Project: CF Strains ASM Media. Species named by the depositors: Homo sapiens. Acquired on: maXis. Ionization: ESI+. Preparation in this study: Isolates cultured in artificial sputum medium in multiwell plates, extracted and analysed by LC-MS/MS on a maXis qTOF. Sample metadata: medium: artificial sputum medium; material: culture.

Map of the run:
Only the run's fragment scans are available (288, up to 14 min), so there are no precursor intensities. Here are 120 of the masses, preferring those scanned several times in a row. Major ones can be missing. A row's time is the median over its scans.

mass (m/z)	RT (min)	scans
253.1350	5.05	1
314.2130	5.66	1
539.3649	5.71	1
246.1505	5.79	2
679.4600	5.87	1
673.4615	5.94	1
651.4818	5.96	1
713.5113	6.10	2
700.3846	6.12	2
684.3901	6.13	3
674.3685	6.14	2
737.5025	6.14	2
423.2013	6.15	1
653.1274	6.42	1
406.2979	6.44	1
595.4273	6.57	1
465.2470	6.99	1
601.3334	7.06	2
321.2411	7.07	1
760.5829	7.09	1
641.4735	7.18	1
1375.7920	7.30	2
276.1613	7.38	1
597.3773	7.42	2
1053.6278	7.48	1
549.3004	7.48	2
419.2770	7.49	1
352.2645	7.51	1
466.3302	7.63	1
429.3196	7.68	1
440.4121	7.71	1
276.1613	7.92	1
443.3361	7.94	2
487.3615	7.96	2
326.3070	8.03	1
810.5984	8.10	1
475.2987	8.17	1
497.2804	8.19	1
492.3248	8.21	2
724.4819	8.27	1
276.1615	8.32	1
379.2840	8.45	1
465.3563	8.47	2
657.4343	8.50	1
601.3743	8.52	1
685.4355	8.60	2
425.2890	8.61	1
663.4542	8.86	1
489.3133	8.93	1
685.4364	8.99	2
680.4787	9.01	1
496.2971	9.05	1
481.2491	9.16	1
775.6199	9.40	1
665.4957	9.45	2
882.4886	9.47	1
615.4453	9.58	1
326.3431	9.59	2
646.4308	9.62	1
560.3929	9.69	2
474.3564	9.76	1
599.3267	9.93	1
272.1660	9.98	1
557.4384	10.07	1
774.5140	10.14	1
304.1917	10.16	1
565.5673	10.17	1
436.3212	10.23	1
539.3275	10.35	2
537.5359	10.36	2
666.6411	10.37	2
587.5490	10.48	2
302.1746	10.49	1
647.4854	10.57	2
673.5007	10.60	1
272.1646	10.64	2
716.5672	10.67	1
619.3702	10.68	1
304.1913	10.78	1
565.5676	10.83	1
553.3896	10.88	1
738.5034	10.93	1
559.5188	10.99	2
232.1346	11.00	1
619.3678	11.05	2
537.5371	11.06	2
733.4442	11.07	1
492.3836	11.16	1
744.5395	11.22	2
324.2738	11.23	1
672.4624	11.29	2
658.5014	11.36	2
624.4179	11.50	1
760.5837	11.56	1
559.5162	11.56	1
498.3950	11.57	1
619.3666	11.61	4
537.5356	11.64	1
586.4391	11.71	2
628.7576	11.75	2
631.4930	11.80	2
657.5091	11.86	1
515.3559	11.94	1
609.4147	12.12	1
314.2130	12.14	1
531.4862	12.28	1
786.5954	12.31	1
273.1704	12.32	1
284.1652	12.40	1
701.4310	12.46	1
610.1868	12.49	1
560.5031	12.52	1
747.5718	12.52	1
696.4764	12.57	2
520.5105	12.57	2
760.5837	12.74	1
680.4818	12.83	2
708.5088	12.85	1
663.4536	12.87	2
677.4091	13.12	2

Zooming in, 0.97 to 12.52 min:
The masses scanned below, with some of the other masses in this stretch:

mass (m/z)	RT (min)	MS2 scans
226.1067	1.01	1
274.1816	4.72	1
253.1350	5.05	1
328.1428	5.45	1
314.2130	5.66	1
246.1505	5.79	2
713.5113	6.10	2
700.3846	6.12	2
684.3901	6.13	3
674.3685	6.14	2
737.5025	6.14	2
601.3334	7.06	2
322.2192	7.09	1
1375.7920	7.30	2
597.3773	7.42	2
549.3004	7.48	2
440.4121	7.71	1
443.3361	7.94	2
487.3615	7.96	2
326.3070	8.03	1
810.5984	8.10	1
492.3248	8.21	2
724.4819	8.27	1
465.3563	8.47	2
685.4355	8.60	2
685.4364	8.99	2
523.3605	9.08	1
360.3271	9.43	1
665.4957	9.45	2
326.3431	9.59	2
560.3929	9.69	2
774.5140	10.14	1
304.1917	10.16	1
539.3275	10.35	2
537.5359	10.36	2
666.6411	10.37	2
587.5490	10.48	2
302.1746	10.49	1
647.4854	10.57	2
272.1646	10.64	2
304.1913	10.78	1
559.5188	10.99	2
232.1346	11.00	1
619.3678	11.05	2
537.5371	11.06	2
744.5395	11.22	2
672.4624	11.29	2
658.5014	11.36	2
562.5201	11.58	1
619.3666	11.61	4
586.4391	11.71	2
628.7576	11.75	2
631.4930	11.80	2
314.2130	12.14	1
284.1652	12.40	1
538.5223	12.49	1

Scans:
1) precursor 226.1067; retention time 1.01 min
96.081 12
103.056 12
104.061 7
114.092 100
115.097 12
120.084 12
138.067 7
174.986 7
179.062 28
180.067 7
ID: Low-mass fragments fit 96.081 C6H10N+. Formula candidates: C11H16NO4+, score 0.27.

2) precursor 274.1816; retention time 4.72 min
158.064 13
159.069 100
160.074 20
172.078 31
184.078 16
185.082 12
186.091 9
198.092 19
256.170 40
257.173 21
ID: C17H24NO2+; most likely C17H23NO2 as [M+H]+. No structure assigned. Confidence 0.83. Likely class: Quinolines and derivatives.
Assigned peaks:
256.170 C17H22NO+
186.091 C12H12NO+
Structure candidates for C17H23NO2 [M+H]+, most likely first:
0.12 2-(8-hydroxyoctyl)-1H-quinolin-4-one, O=c1cc(CCCCCCCCO)[nH]c2ccccc12
0.09 2-heptyl-3-(hydroxymethyl)-1H-quinolin-4-one, CCCCCCCc1[nH]c2ccccc2c(=O)c1CO
0.03 CC(O)CCCCCCc1cc(=O)c2ccccc2[nH]1 (in silico)
0.76 other

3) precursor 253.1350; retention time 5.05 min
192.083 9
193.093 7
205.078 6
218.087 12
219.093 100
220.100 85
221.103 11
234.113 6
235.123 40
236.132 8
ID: Tentative composition C16H17N2O+. Confidence 0.63.
Assigned peaks:
235.123 C16H15N2+
219.093 C15H11N2+

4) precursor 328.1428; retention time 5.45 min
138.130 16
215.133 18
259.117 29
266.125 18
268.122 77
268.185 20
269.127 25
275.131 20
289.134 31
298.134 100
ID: Neutral losses: CH2O to 298.134, C2H4O2 to 268.122.

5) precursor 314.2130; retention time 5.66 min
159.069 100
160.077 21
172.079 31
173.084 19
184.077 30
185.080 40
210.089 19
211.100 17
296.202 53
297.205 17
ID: Neutral losses: H2O to 296.202.

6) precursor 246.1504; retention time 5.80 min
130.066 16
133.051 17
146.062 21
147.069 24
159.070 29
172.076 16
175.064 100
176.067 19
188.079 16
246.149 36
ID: Tentative composition C15H20NO2+. Confidence 0.84.
Assigned peaks:
246.149 C15H20NO2+ precursor
172.076 C11H10NO+
130.066 C9H8N+

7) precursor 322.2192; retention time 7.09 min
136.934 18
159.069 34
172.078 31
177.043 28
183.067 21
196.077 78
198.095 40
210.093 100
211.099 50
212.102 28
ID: Tentative composition C22H28NO+. This scan alone may not settle the call.

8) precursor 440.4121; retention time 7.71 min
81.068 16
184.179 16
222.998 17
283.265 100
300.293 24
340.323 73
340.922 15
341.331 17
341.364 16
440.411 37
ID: Tentative composition C27H54NO3+. This scan alone may not settle the call. Much of the strong signal is not assigned to this ion.

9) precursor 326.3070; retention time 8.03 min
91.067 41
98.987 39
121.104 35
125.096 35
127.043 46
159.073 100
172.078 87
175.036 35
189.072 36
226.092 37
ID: Tentative composition C20H40NO2+. Much of the strong signal is not assigned to this ion.

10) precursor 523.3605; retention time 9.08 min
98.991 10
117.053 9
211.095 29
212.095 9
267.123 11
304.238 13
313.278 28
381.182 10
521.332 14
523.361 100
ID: Unknown.

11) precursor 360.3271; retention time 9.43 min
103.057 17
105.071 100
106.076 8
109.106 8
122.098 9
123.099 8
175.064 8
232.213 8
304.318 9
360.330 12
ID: The ion is C24H42NO+. Confidence 0.99.
Assigned peaks:
360.330 C24H42NO+ precursor
122.098 C8H12N+
105.071 C8H9+

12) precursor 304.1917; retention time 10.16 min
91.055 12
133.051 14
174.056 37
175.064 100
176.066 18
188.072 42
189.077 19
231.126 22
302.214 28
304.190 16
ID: The ion is C18H26NO3+. Confidence 0.97.
Assigned peaks:
304.190 C18H26NO3+ precursor
188.072 C11H10NO2+
174.056 C10H8NO2+
91.055 C7H7+

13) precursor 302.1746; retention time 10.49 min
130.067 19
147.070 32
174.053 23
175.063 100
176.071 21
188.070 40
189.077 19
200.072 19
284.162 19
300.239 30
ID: C18H24NO3+; most likely C18H23NO3 as [M+H]+. No structure assigned. Confidence 0.94. Likely class: Quinolines and derivatives.
Assigned peaks:
284.162 C18H22NO2+
200.072 C12H10NO2+
188.070 C11H10NO2+
176.071 C10H10NO2+
130.067 C9H8N+

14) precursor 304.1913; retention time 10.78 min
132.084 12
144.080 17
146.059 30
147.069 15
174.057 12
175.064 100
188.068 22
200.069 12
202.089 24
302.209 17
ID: The ion is C18H26NO3+. Confidence 0.96.
Assigned peaks:
146.059 C9H8NO+
144.080 C10H10N+

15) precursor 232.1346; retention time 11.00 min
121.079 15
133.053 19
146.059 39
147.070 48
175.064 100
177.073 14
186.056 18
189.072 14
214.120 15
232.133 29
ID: C14H18NO2+; most likely C14H17NO2 as [M+H]+. No structure assigned.

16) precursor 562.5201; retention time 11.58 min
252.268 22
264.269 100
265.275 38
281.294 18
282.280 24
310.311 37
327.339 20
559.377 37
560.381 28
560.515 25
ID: Level 3: Cer 18:1;O2/18:2 | C36H67NO3 | [M+H]+.
Assigned peaks:
310.311 C20H40NO+
282.280 C18H36NO+
264.269 C18H34N+
252.268 C17H34N+

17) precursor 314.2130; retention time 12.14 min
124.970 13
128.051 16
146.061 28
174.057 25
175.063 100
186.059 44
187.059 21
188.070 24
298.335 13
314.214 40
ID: C20H28NO2+; most likely C20H27NO2 as [M+H]+. No structure assigned. Confidence 0.81.
Assigned peaks:
314.214 C20H28NO2+ precursor
188.070 C11H10NO2+
146.061 C9H8NO+
128.051 C9H6N+

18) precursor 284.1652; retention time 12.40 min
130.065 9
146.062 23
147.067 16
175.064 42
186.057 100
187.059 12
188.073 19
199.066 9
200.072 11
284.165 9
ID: Low-mass fragments fit 130.065 C9H8N+.

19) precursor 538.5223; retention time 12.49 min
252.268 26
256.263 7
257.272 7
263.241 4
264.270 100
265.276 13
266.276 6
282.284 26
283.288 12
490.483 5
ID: Level 3: C34H67NO3 | [M+H]+ | Cer 18:1;O2/16:0 or isomer.
Assigned peaks:
264.270 C18H34N+
256.263 C16H34NO+
252.268 C17H34N+

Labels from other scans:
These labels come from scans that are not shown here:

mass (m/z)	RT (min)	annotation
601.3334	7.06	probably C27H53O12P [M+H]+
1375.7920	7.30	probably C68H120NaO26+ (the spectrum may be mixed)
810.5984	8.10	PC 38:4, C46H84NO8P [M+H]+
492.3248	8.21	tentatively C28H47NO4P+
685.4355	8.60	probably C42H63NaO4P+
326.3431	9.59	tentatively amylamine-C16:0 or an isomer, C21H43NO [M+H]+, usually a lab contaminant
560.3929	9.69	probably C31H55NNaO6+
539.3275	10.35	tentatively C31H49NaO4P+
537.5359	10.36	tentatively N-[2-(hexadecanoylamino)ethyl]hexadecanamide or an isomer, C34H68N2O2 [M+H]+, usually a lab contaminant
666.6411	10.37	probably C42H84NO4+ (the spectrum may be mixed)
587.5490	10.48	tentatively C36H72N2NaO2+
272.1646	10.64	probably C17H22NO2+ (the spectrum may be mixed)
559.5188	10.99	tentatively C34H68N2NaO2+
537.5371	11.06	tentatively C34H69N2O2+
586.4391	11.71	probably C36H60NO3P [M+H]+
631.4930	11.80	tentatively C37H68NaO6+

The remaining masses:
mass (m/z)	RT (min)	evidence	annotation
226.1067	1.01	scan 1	unknown
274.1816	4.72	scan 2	probably C17H23NO2 [M+H]+
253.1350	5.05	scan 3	tentatively C16H17N2O+
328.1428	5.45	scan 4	unknown
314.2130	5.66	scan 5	unknown
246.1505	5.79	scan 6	tentatively C15H20NO2+
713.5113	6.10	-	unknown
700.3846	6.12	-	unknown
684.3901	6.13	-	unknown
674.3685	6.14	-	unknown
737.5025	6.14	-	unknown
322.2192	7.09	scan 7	tentatively C22H28NO+
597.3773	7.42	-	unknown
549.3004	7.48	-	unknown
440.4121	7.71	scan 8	tentatively C27H54NO3+ (the spectrum may be mixed)
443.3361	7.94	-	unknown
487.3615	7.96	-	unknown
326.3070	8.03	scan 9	tentatively C20H40NO2+ (the spectrum may be mixed)
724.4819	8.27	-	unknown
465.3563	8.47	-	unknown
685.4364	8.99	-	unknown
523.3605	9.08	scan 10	unknown
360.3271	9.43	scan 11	C24H42NO+
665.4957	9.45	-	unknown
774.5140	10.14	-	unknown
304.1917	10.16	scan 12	C18H26NO3+
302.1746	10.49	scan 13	probably C18H23NO3 [M+H]+
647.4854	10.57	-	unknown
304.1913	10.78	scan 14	C18H26NO3+
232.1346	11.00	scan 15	probably C14H17NO2 [M+H]+
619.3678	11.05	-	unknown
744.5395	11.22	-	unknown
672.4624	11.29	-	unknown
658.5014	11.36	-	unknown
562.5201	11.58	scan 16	Cer 18:1;O2/18:2, C36H67NO3 [M+H]+
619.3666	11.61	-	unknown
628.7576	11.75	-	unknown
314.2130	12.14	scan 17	probably C20H27NO2 [M+H]+
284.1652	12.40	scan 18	unknown
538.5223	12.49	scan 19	tentatively Cer 18:1;O2/16:0 or an isomer, C34H67NO3 [M+H]+